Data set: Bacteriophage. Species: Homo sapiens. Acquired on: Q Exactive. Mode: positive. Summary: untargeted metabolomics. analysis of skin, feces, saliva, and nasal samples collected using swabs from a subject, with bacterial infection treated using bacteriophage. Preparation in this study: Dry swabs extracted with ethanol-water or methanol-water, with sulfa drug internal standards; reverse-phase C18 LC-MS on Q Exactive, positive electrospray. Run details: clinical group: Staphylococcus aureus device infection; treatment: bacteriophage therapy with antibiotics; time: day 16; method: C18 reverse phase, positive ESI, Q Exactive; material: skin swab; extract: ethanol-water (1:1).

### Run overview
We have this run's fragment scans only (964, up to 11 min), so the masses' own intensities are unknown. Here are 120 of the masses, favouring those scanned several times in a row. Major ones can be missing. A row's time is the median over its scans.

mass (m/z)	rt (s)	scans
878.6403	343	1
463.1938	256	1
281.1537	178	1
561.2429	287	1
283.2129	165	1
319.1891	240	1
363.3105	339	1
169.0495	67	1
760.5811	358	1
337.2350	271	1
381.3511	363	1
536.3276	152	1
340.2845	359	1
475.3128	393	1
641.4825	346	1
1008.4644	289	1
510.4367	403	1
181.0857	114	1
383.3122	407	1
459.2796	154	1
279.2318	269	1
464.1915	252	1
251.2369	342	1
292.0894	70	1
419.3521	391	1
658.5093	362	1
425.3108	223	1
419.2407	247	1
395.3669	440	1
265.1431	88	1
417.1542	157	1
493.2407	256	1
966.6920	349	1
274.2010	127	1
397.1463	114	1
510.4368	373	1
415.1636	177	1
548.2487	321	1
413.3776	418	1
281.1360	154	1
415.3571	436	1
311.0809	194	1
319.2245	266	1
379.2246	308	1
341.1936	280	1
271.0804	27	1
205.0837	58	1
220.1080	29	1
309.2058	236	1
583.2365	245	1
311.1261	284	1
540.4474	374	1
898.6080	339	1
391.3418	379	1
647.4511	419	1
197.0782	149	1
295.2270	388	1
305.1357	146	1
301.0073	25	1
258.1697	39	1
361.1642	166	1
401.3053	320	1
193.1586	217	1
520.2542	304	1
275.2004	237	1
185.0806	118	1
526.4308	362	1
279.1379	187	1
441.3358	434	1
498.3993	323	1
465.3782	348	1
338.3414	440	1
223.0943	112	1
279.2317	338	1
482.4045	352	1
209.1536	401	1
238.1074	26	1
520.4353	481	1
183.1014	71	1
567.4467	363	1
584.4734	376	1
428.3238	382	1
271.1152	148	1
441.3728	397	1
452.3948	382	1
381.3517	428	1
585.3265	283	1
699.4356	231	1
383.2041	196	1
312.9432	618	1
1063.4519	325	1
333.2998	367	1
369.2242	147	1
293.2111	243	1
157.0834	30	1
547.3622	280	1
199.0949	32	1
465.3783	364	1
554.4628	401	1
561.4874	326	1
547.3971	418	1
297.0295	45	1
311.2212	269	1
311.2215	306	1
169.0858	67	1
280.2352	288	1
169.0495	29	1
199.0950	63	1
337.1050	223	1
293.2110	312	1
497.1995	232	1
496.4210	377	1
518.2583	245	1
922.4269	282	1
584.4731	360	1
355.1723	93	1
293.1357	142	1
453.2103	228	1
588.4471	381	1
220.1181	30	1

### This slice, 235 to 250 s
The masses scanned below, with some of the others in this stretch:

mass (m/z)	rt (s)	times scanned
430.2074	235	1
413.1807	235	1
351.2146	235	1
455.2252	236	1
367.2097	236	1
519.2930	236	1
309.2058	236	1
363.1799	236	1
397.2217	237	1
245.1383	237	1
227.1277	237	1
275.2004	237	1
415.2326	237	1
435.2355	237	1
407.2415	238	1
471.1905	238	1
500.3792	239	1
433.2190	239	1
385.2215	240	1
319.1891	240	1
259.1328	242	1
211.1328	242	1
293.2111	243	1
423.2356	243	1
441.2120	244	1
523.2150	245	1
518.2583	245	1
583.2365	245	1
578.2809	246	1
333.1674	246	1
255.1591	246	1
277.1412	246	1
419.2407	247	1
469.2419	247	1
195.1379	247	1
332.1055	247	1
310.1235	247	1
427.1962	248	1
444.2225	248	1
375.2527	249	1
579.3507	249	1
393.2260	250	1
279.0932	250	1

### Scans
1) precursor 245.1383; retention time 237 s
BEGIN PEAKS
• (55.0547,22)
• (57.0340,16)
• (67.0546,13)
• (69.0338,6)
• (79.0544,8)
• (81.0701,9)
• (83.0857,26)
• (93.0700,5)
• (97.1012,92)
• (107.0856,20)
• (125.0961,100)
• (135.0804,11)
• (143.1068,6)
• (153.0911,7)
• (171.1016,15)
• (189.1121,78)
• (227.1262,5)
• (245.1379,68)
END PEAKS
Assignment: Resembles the [M+H]+ spectrum of Diethyl 2-methyl-3-oxosuccinate (CCOC(=O)C(=O)C(C)C(=O)OCC, m/z 203.0914); the precursor differs by +C3H6. That gives C12H20O5 ([M+H]+). The scaffold is a hypothesis.
Assigned peaks: m/z 55.0547 C4H7+ | m/z 57.0340 C3H5O+ | m/z 67.0546 C5H7+ | m/z 69.0338 C4H5O+ | m/z 79.0544 C6H7+ | m/z 81.0701 C6H9+ | m/z 83.0857 C6H11+ | m/z 93.0700 C7H9+ | m/z 97.1012 C7H13+ | m/z 107.0856 C8H11+ | m/z 125.0961 C8H13O+ | m/z 135.0804 C9H11O+ | m/z 153.0911 C9H13O2+ | m/z 171.1016 C9H15O3+ | m/z 189.1121 C9H17O4+ | m/z 245.1379 precursor

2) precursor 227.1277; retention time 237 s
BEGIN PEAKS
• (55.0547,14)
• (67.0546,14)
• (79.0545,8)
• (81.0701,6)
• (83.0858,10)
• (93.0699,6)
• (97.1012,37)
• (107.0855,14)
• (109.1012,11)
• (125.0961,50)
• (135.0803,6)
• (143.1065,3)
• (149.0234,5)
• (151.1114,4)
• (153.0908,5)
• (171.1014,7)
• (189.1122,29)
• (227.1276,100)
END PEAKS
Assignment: Elutes with scan 1, and together they fit one molecule, C12H20O5, as [M+H]+ there and [M+H-H2O]+ here. So this ion is probably C12H19O4+.
Assigned peaks: m/z 55.0547 C4H7+ | m/z 67.0546 C5H7+ | m/z 79.0545 C6H7+ | m/z 81.0701 C6H9+ | m/z 83.0858 C6H11+ | m/z 93.0699 C7H9+ | m/z 97.1012 C7H13+ | m/z 107.0855 C8H11+ | m/z 109.1012 C8H13+ | m/z 125.0961 C8H13O+ | m/z 135.0803 C9H11O+ | m/z 143.1065 C8H15O2+ | m/z 151.1114 C10H15O+ | m/z 153.0908 C9H13O2+ | m/z 171.1014 C9H15O3+ | m/z 189.1122 C9H17O4+ | m/z 227.1276 precursor

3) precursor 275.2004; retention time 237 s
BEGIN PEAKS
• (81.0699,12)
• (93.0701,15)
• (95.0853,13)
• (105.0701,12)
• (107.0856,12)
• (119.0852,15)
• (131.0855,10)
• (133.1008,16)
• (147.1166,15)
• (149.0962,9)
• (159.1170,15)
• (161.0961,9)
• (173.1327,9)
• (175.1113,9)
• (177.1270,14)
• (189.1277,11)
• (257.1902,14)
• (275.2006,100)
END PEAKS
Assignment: Ion formula C18H27O2+; adduct and structure open. (p = 1.00). Likely class: Fatty Acyls.
Assigned peaks: m/z 81.0699 C6H9+ | m/z 93.0701 C7H9+ | m/z 95.0853 C7H11+ | m/z 105.0701 C8H9+ | m/z 107.0856 C8H11+ | m/z 119.0852 C9H11+ | m/z 131.0855 C10H11+ | m/z 133.1008 C10H13+ | m/z 147.1166 C11H15+ | m/z 149.0962 C10H13O+ | m/z 159.1170 C12H15+ | m/z 161.0961 C11H13O+ | m/z 173.1327 C13H17+ | m/z 175.1113 C12H15O+ | m/z 177.1270 C12H17O+ | m/z 189.1277 C13H17O+ | m/z 257.1902 C18H25O+ | m/z 275.2006 precursor

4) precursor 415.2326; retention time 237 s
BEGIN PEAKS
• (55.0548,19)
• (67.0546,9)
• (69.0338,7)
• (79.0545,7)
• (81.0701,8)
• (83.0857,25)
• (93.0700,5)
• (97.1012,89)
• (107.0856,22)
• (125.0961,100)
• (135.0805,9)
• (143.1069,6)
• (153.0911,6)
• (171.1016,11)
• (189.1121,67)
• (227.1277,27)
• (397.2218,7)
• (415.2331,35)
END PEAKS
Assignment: Ion formula C21H35O8+; adduct and structure open. (p = 0.94).
Assigned peaks: m/z 55.0548 C4H7+ | m/z 67.0546 C5H7+ | m/z 69.0338 C4H5O+ | m/z 79.0545 C6H7+ | m/z 81.0701 C6H9+ | m/z 83.0857 C6H11+ | m/z 93.0700 C7H9+ | m/z 97.1012 C7H13+ | m/z 107.0856 C8H11+ | m/z 125.0961 C8H13O+ | m/z 135.0805 C9H11O+ | m/z 143.1069 C8H15O2+ | m/z 153.0911 C9H13O2+ | m/z 171.1016 C9H15O3+ | m/z 189.1121 C9H17O4+ | m/z 227.1277 C12H19O4+ | m/z 397.2218 C21H33O7+ | m/z 415.2331 precursor

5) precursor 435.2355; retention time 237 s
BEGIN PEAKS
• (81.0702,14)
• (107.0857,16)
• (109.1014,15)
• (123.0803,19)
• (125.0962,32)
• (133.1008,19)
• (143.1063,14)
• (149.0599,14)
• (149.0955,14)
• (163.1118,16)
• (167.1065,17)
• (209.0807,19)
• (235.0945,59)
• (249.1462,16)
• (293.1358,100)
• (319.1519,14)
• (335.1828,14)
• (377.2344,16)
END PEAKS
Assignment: Best ion formula, uncertain: C22H36NaO7+. (p = 0.69).
Assigned peaks: m/z 81.0702 C6H9+ | m/z 107.0857 C8H11+ | m/z 109.1014 C8H13+ | m/z 123.0803 C8H11O+ | m/z 125.0962 C8H13O+ | m/z 133.1008 C10H13+ | m/z 143.1063 C8H15O2+ | m/z 149.0599 C9H9O2+ | m/z 149.0955 C10H13O+ | m/z 163.1118 C11H15O+ | m/z 167.1065 C10H15O2+ | m/z 209.0807 C11H13O4+ | m/z 235.0945 C11H16NaO4+ | m/z 249.1462 C13H22NaO3+ | m/z 293.1358 C14H22NaO5+ | m/z 319.1519 C16H24NaO5+ | m/z 335.1828 C17H28NaO5+

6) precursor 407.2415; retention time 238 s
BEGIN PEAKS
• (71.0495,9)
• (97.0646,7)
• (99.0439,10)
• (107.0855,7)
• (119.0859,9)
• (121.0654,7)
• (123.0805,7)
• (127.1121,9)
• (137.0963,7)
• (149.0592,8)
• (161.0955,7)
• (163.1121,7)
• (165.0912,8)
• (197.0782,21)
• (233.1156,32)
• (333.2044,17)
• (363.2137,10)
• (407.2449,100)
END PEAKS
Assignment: Low-mass fragments fit 165.0912 C10H13O2+, 163.1121 C11H15O+, 137.0963 C9H13O+, 127.1121 C8H15O+, 123.0805 C8H11O+, 119.0859 C9H11+, 107.0855 C8H11+, 99.0439 C5H7O2+, 97.0646 C6H9O+, 71.0495 C4H7O+.

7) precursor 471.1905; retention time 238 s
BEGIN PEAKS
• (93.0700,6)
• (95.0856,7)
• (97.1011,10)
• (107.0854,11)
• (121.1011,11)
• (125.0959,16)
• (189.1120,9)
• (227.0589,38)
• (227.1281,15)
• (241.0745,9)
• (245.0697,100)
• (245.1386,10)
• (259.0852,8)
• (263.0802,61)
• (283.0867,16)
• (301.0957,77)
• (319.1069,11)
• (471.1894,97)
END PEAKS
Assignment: Candidate ion formulas, none certain: C20H31N4O7S+ 0.19. Low-mass fragments fit 125.0959 C8H13O+, 121.1011 C9H13+, 107.0854 C8H11+, 97.1011 C7H13+, 95.0856 C7H11+, 93.0700 C7H9+.

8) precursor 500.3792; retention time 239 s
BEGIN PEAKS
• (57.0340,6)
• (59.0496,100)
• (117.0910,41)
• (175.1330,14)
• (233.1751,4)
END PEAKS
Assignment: [M+NH4]+ of C24H50O9, probably PPG (8), CC(O)COC(C)COC(C)COC(C)COC(C)COC(C)COC(C)COC(C)CO. (p = 0.72). Likely class: Organooxygen compounds.
Candidates for C24H50O9 [M+NH4]+, with the chance of each: PPG (8), CC(O)COC(C)COC(C)COC(C)COC(C)COC(C)COC(C)COC(C)CO: 72% | CC(O)COC(C)COC(C)COC(C)COCC(C)OCC(C)OCC(C)OCC(C)O: 6% | something else: 22%
Assigned peaks: m/z 57.0340 C3H5O+ | m/z 59.0496 C3H7O+ | m/z 117.0910 C6H13O2+ | m/z 175.1330 C9H19O3+ | m/z 233.1751 C12H25O4+

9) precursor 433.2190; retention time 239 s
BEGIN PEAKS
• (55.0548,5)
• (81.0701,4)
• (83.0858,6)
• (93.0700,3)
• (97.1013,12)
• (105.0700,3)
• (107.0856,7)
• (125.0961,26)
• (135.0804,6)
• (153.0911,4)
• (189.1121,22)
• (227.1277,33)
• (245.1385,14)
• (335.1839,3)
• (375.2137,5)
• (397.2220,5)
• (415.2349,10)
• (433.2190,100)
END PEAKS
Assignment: Likely formula C22H34O7 ([M+Na]+, ion C22H34NaO7+). A better scan would help confirm this. (p = 0.86).
Candidates for C22H34O7 [M+Na]+, with the chance of each: COC1C(OC(=O)C=CC(O)C(C)O)CCC2(CO2)C1C1(C)OC1CC=C(C)C: 6% | nigakihemiacetal A, COC1=CC(C)C2CC3OC(O)CC4C(C)(O)C(OC)C(O)C(C2(C)C1=O)C34C: 5% | COC1CC(C)C2C(O)C3OC(=O)CC4C(C)C(OC)C(O)C(C2(C)C1=O)C43C: 3% | something else: 86%
Assigned peaks: m/z 55.0548 C4H7+ | m/z 81.0701 C6H9+ | m/z 83.0858 C6H11+ | m/z 93.0700 C7H9+ | m/z 97.1013 C7H13+ | m/z 105.0700 C8H9+ | m/z 107.0856 C8H11+ | m/z 125.0961 C8H13O+ | m/z 135.0804 C9H11O+ | m/z 153.0911 C9H13O2+ | m/z 189.1121 C9H17O4+ | m/z 227.1277 C12H19O4+ | m/z 245.1385 C12H21O5+ | m/z 335.1839 C17H28NaO5+ | m/z 375.2137 C20H32NaO5+ | m/z 397.2220 C21H33O7+ | m/z 433.2190 precursor

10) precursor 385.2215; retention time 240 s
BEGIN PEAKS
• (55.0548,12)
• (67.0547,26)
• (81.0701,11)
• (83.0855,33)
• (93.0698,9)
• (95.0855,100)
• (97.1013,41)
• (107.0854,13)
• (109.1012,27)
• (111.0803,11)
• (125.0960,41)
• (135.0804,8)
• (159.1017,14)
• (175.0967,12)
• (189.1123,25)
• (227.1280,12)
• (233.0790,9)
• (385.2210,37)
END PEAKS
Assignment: Likely formula C20H32O7 ([M+H]+, ion C20H33O7+). This ion alone may not settle the call. (p = 0.72).
Assigned peaks: m/z 55.0548 C4H7+ | m/z 67.0547 C5H7+ | m/z 81.0701 C6H9+ | m/z 83.0855 C6H11+ | m/z 93.0698 C7H9+ | m/z 95.0855 C7H11+ | m/z 97.1013 C7H13+ | m/z 107.0854 C8H11+ | m/z 109.1012 C8H13+ | m/z 111.0803 C7H11O+ | m/z 125.0960 C8H13O+ | m/z 135.0804 C9H11O+ | m/z 159.1017 C8H15O3+ | m/z 175.0967 C8H15O4+ | m/z 189.1123 C9H17O4+ | m/z 227.1280 C12H19O4+ | m/z 385.2210 precursor

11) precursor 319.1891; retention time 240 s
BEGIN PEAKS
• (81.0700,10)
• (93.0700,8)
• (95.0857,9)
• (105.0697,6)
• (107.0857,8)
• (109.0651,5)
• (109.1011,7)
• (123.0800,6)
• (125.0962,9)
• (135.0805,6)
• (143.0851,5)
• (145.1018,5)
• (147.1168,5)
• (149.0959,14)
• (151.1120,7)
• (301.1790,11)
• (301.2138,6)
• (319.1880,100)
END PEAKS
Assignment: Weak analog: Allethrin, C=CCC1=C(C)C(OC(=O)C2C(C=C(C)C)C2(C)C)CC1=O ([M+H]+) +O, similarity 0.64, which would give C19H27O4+. Precursor loses H2O to 301.1790. Low-mass fragments fit 151.1120 C10H15O+, 149.0959 C10H13O+, 147.1168 C11H15+, 143.0851 C11H11+, 135.0805 C9H11O+, 125.0962 C8H13O+, 123.0800 C8H11O+, 109.1011 C8H13+, 109.0651 C7H9O+, 107.0857 C8H11+, 105.0697 C8H9+, 95.0857 C7H11+, 93.0700 C7H9+, 81.0700 C6H9+.

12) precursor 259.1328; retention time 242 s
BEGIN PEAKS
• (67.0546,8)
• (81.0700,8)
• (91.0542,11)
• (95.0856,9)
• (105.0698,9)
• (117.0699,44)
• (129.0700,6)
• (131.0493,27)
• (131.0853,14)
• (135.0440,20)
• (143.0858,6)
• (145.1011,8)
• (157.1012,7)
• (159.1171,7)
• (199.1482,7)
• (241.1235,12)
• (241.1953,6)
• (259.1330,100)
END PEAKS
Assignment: Ion formula C16H19O3+; adduct and structure open. (p = 1.00).
Assigned peaks: m/z 67.0546 C5H7+ | m/z 81.0700 C6H9+ | m/z 91.0542 C7H7+ | m/z 95.0856 C7H11+ | m/z 105.0698 C8H9+ | m/z 117.0699 C9H9+ | m/z 129.0700 C10H9+ | m/z 131.0493 C9H7O+ | m/z 131.0853 C10H11+ | m/z 135.0440 C8H7O2+ | m/z 143.0858 C11H11+ | m/z 145.1011 C11H13+ | m/z 157.1012 C12H13+ | m/z 159.1171 C12H15+ | m/z 259.1330 precursor

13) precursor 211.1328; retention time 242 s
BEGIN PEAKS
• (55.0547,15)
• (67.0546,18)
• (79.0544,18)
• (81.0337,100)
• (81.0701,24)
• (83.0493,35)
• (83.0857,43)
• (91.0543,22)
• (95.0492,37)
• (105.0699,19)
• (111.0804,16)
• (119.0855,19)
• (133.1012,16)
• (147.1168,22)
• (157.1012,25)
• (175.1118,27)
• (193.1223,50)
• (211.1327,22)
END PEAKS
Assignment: Ion formula C12H19O3+; adduct and structure open. (p = 1.00).
Assigned peaks: m/z 55.0547 C4H7+ | m/z 67.0546 C5H7+ | m/z 79.0544 C6H7+ | m/z 81.0337 C5H5O+ | m/z 81.0701 C6H9+ | m/z 83.0493 C5H7O+ | m/z 83.0857 C6H11+ | m/z 91.0543 C7H7+ | m/z 95.0492 C6H7O+ | m/z 105.0699 C8H9+ | m/z 111.0804 C7H11O+ | m/z 119.0855 C9H11+ | m/z 133.1012 C10H13+ | m/z 147.1168 C11H15+ | m/z 157.1012 C12H13+ | m/z 175.1118 C12H15O+ | m/z 193.1223 C12H17O2+ | m/z 211.1327 precursor

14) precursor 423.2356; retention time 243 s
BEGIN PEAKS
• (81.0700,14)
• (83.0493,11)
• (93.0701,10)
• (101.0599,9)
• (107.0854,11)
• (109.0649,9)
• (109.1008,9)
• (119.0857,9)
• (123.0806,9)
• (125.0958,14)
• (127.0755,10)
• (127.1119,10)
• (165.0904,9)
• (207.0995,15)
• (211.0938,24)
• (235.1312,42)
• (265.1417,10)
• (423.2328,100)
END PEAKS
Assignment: Candidate ion formulas, none certain: C21H36NaO7+ 0.18. Low-mass fragments fit 127.1119 C8H15O+, 127.0755 C7H11O2+, 125.0958 C8H13O+, 123.0806 C8H11O+, 119.0857 C9H11+, 109.1008 C8H13+, 109.0649 C7H9O+, 107.0854 C8H11+, 101.0599 C5H9O2+, 93.0701 C7H9+, 83.0493 C5H7O+, 81.0700 C6H9+.

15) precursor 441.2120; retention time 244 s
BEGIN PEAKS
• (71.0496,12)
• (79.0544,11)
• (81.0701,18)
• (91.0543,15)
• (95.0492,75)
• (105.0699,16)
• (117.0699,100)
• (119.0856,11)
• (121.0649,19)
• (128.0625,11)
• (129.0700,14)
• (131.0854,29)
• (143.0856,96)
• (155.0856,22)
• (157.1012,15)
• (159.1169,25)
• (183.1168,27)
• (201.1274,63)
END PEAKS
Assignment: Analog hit: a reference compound | C=CC1(C)CC(OC(=O)C(=C)C(O)CO)C(C(=C)C(=O)OC)C(O)C1C(=C)CO | [M+H]+ | delta +30.0106 | +CH2O. That gives C22H32O9 ([M+H]+). Treat the relationship as a lead only.
Assigned peaks: m/z 79.0544 C6H7+ | m/z 81.0701 C6H9+ | m/z 91.0543 C7H7+ | m/z 95.0492 C6H7O+ | m/z 105.0699 C8H9+ | m/z 117.0699 C9H9+ | m/z 119.0856 C9H11+ | m/z 121.0649 C8H9O+ | m/z 128.0625 C10H8+• | m/z 129.0700 C10H9+ | m/z 131.0854 C10H11+ | m/z 143.0856 C11H11+ | m/z 155.0856 C12H11+ | m/z 157.1012 C12H13+ | m/z 159.1169 C12H15+ | m/z 183.1168 C14H15+ | m/z 201.1274 C14H17O+

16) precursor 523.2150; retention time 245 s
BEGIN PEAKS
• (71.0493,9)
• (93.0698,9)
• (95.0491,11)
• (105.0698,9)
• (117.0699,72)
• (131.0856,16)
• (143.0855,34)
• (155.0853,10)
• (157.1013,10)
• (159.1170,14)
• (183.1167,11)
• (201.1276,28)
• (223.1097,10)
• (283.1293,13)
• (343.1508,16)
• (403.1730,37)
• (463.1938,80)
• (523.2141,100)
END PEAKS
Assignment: Likely formula C24H36O11 ([M+Na]+, ion C24H36NaO11+). (p = 0.97).
Assigned peaks: m/z 71.0493 C4H7O+ | m/z 93.0698 C7H9+ | m/z 95.0491 C6H7O+ | m/z 105.0698 C8H9+ | m/z 117.0699 C9H9+ | m/z 131.0856 C10H11+ | m/z 143.0855 C11H11+ | m/z 155.0853 C12H11+ | m/z 157.1013 C12H13+ | m/z 159.1170 C12H15+ | m/z 183.1167 C14H15+ | m/z 201.1276 C14H17O+ | m/z 223.1097 C14H16NaO+ | m/z 343.1508 C18H24NaO5+ | m/z 403.1730 C20H28NaO7+ | m/z 463.1938 C22H32NaO9+ | m/z 523.2141 precursor

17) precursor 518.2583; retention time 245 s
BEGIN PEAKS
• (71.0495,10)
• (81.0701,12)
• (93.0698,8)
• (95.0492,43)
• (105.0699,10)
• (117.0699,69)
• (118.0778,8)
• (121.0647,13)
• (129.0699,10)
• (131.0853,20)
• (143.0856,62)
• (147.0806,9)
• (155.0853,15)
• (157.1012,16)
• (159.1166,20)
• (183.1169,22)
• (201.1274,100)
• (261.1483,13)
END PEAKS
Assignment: Comes out with scan 16, and together they fit one molecule, C24H36O11, as [M+Na]+ there and [M+NH4]+ here. That would make the ion C24H40NO11+.
Assigned peaks: m/z 71.0495 C4H7O+ | m/z 81.0701 C6H9+ | m/z 93.0698 C7H9+ | m/z 95.0492 C6H7O+ | m/z 105.0699 C8H9+ | m/z 117.0699 C9H9+ | m/z 121.0647 C8H9O+ | m/z 129.0699 C10H9+ | m/z 131.0853 C10H11+ | m/z 143.0856 C11H11+ | m/z 147.0806 C10H11O+ | m/z 155.0853 C12H11+ | m/z 157.1012 C12H13+ | m/z 159.1166 C12H15+ | m/z 183.1169 C14H15+ | m/z 201.1274 C14H17O+ | m/z 261.1483 C16H21O3+

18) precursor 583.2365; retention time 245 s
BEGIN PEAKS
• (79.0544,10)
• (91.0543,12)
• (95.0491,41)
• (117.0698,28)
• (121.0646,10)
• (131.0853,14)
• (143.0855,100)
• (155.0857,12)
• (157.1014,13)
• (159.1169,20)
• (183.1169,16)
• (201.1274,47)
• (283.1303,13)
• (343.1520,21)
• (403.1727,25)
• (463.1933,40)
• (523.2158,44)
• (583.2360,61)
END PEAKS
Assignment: Best ion formula, uncertain: C26H40NaO13+. (p = 0.74).
Assigned peaks: m/z 79.0544 C6H7+ | m/z 91.0543 C7H7+ | m/z 95.0491 C6H7O+ | m/z 117.0698 C9H9+ | m/z 121.0646 C8H9O+ | m/z 131.0853 C10H11+ | m/z 143.0855 C11H11+ | m/z 155.0857 C12H11+ | m/z 157.1014 C12H13+ | m/z 159.1169 C12H15+ | m/z 183.1169 C14H15+ | m/z 201.1274 C14H17O+ | m/z 283.1303 C16H20NaO3+ | m/z 343.1520 C18H24NaO5+ | m/z 403.1727 C20H28NaO7+ | m/z 463.1933 C22H32NaO9+ | m/z 523.2158 C24H36NaO11+ | m/z 583.2360 precursor

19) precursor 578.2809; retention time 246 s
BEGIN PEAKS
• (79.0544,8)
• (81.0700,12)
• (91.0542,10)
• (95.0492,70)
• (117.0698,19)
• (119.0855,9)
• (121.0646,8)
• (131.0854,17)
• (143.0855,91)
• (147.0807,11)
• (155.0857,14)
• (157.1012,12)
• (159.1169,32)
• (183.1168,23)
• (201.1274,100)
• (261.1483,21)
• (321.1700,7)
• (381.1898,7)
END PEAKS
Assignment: Likely formula C26H40O13 ([M+NH4]+, ion C26H44NO13+). (p = 0.94).
Assigned peaks: m/z 79.0544 C6H7+ | m/z 81.0700 C6H9+ | m/z 91.0542 C7H7+ | m/z 95.0492 C6H7O+ | m/z 117.0698 C9H9+ | m/z 119.0855 C9H11+ | m/z 121.0646 C8H9O+ | m/z 131.0854 C10H11+ | m/z 143.0855 C11H11+ | m/z 147.0807 C10H11O+ | m/z 155.0857 C12H11+ | m/z 157.1012 C12H13+ | m/z 159.1169 C12H15+ | m/z 183.1168 C14H15+ | m/z 201.1274 C14H17O+ | m/z 261.1483 C16H21O3+ | m/z 321.1700 C18H25O5+ | m/z 381.1898 C20H29O7+

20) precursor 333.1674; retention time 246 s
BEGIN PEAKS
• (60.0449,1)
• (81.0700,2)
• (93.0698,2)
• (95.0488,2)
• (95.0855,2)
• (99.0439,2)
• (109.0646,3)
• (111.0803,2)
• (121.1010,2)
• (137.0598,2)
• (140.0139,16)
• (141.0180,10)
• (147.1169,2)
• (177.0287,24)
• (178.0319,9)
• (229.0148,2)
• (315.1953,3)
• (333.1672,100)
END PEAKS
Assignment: Best ion formula, uncertain: C17H26NaO5+. A better scan would help confirm this.

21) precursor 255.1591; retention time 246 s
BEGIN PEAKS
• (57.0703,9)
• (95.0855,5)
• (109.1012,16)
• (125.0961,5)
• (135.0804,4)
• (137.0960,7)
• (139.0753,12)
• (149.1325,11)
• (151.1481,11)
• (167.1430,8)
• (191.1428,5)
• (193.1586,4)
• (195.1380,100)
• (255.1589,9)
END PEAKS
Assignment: Ion formula C14H23O4+; adduct and structure open. (p = 0.99).
Assigned peaks: m/z 57.0703 C4H9+ | m/z 95.0855 C7H11+ | m/z 109.1012 C8H13+ | m/z 125.0961 C8H13O+ | m/z 135.0804 C9H11O+ | m/z 137.0960 C9H13O+ | m/z 139.0753 C8H11O2+ | m/z 149.1325 C11H17+ | m/z 151.1481 C11H19+ | m/z 167.1430 C11H19O+ | m/z 191.1428 C13H19O+ | m/z 193.1586 C13H21O+ | m/z 195.1380 C12H19O2+ | m/z 255.1589 precursor

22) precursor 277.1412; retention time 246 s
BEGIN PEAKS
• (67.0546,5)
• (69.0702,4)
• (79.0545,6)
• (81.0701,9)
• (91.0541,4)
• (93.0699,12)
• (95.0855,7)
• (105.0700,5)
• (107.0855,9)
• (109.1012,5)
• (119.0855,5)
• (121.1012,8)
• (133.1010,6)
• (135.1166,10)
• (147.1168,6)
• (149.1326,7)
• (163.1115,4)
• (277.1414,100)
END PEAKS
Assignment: Likely formula C14H22O4 ([M+Na]+, ion C14H22NaO4+). (p = 0.79).
Assigned peaks: m/z 67.0546 C5H7+ | m/z 69.0702 C5H9+ | m/z 79.0545 C6H7+ | m/z 81.0701 C6H9+ | m/z 91.0541 C7H7+ | m/z 93.0699 C7H9+ | m/z 95.0855 C7H11+ | m/z 105.0700 C8H9+ | m/z 107.0855 C8H11+ | m/z 109.1012 C8H13+ | m/z 119.0855 C9H11+ | m/z 121.1012 C9H13+ | m/z 133.1010 C10H13+ | m/z 135.1166 C10H15+ | m/z 147.1168 C11H15+ | m/z 149.1326 C11H17+ | m/z 163.1115 C11H15O+ | m/z 277.1414 precursor

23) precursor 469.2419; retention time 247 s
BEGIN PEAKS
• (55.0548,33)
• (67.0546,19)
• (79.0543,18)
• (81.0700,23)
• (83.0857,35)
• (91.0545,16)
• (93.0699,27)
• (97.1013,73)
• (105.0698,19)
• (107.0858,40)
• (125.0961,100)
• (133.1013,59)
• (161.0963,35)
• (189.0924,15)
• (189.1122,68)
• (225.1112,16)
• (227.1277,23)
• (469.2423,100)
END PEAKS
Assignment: Best ion formula, uncertain: C24H37O9+. (p = 0.57).
Assigned peaks: m/z 55.0548 C4H7+ | m/z 67.0546 C5H7+ | m/z 79.0543 C6H7+ | m/z 81.0700 C6H9+ | m/z 83.0857 C6H11+ | m/z 91.0545 C7H7+ | m/z 93.0699 C7H9+ | m/z 97.1013 C7H13+ | m/z 105.0698 C8H9+ | m/z 107.0858 C8H11+ | m/z 125.0961 C8H13O+ | m/z 133.1013 C10H13+ | m/z 161.0963 C11H13O+ | m/z 189.1122 C9H17O4+ | m/z 225.1112 C12H17O4+ | m/z 227.1277 C12H19O4+ | m/z 469.2423 precursor

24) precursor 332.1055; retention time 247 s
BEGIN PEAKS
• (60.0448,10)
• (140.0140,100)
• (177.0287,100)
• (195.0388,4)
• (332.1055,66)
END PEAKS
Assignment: Best ion formula, uncertain: C12H24NNaO4PS+. (p = 0.52).
Assigned peaks: m/z 60.0448 C2H6NO+ | m/z 177.0287 C4H11NaO4P+ | m/z 332.1055 precursor

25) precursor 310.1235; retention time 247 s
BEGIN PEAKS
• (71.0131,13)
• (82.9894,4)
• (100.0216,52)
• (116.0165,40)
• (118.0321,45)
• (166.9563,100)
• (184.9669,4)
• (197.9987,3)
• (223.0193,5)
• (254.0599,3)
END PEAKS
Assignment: Best ion formula, uncertain: C12H25NO4PS+. (p = 0.67).
Candidates for C12H24NO4PS [M+H]+, with the chance of each: CCCCOP(=O)(OCCCC)SC=CC(=O)NC (in silico): 13% | something else: 87%
Assigned peaks: m/z 100.0216 C4H6NS+ | m/z 116.0165 C4H6NOS+ | m/z 118.0321 C4H8NOS+ | m/z 166.9563 C3H4O4PS+ | m/z 223.0193 C7H12O4PS+

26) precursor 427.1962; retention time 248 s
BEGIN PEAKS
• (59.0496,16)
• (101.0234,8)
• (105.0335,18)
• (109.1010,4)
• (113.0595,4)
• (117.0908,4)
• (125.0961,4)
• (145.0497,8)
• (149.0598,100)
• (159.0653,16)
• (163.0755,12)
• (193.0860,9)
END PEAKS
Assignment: Best ion formula, uncertain: C21H31O9+. The call may need more than this one scan. (p = 0.54).
Assigned peaks: m/z 59.0496 C3H7O+ | m/z 101.0234 C4H5O3+ | m/z 105.0335 C7H5O+ | m/z 117.0908 C6H13O2+ | m/z 125.0961 C8H13O+ | m/z 145.0497 C6H9O4+ | m/z 149.0598 C9H9O2+ | m/z 159.0653 C7H11O4+ | m/z 163.0755 C10H11O2+ | m/z 193.0860 C11H13O3+

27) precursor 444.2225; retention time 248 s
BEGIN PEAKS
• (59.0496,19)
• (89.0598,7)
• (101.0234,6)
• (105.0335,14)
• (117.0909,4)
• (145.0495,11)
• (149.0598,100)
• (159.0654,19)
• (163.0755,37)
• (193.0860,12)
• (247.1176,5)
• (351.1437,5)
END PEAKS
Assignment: Likely formula C21H30O9 ([M+NH4]+, ion C21H34NO9+). (p = 0.98). Likely class: Benzene and substituted derivatives.
Assigned peaks: m/z 59.0496 C3H7O+ | m/z 89.0598 C4H9O2+ | m/z 101.0234 C4H5O3+ | m/z 105.0335 C7H5O+ | m/z 117.0909 C6H13O2+ | m/z 145.0495 C6H9O4+ | m/z 149.0598 C9H9O2+ | m/z 159.0654 C7H11O4+ | m/z 163.0755 C10H11O2+ | m/z 193.0860 C11H13O3+ | m/z 247.1176 C11H19O6+ | m/z 351.1437 C18H23O7+

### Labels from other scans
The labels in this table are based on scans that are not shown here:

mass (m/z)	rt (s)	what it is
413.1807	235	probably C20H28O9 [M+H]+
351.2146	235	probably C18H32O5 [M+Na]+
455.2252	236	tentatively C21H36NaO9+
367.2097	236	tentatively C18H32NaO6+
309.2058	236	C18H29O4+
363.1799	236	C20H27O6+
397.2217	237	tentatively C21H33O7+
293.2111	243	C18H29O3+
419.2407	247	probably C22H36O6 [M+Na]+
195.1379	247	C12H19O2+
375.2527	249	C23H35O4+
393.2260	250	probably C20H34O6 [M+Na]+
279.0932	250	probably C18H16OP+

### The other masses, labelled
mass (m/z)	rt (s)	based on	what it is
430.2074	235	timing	probably [M+NH4]+ of the molecule that gives 413.1807 (C20H28O9)
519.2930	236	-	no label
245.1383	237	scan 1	probably C12H20O5 [M+H]+
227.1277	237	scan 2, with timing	probably [M+H-H2O]+ of the molecule that gives 245.1383 (C12H20O5)
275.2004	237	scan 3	C18H27O2+
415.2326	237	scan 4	C21H35O8+
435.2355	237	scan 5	tentatively C22H36NaO7+
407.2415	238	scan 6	no label
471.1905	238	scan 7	no label
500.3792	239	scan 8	likely PPG (8), C24H50O9 [M+NH4]+, usually a lab contaminant
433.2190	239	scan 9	probably C22H34O7 [M+Na]+
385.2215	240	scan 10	probably C20H32O7 [M+H]+
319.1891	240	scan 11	no label
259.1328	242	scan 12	C16H19O3+
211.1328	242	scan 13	C12H19O3+
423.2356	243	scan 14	no label
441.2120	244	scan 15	probably C22H32O9 [M+H]+
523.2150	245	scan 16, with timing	probably [M+Na]+ of the molecule that gives 518.2583 (C24H36O11)
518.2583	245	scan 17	probably C24H36O11 [M+NH4]+
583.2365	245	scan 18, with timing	probably [M+Na]+ of the molecule that gives 578.2809 (C26H40O13)
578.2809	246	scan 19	probably C26H40O13 [M+NH4]+
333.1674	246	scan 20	tentatively C17H26NaO5+
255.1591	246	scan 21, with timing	probably [M+H]+ of the molecule that gives 277.1412 (C14H22O4)
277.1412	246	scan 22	probably C14H22O4 [M+Na]+
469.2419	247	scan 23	tentatively C24H37O9+
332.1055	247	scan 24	tentatively C12H24NNaO4PS+
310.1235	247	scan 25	tentatively C12H25NO4PS+
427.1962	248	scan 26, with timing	probably [M+H]+ of the molecule that gives 444.2225 (C21H30O9)
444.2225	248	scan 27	probably C21H30O9 [M+NH4]+
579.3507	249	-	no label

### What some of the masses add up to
- At 235 s, 2 masses probably come from one molecule, C20H28O9: 413.1807 [M+H]+ and 430.2074 [M+NH4]+.
- At 237 s, 2 masses probably come from one molecule, C12H20O5: 245.1383 [M+H]+ and 227.1277 [M+H-H2O]+.
- At 245 s, 2 masses probably come from one molecule, C24H36O11: 518.2583 [M+NH4]+ and 523.2150 [M+Na]+.
- At 246 s, 2 masses probably come from one molecule, C26H40O13: 578.2809 [M+NH4]+ and 583.2365 [M+Na]+.
- At 246 s, 2 masses probably come from one molecule, C14H22O4: 277.1412 [M+Na]+ and 255.1591 [M+H]+.
- At 248 s, 2 masses probably come from one molecule, C21H30O9: 444.2225 [M+NH4]+ and 427.1962 [M+H]+.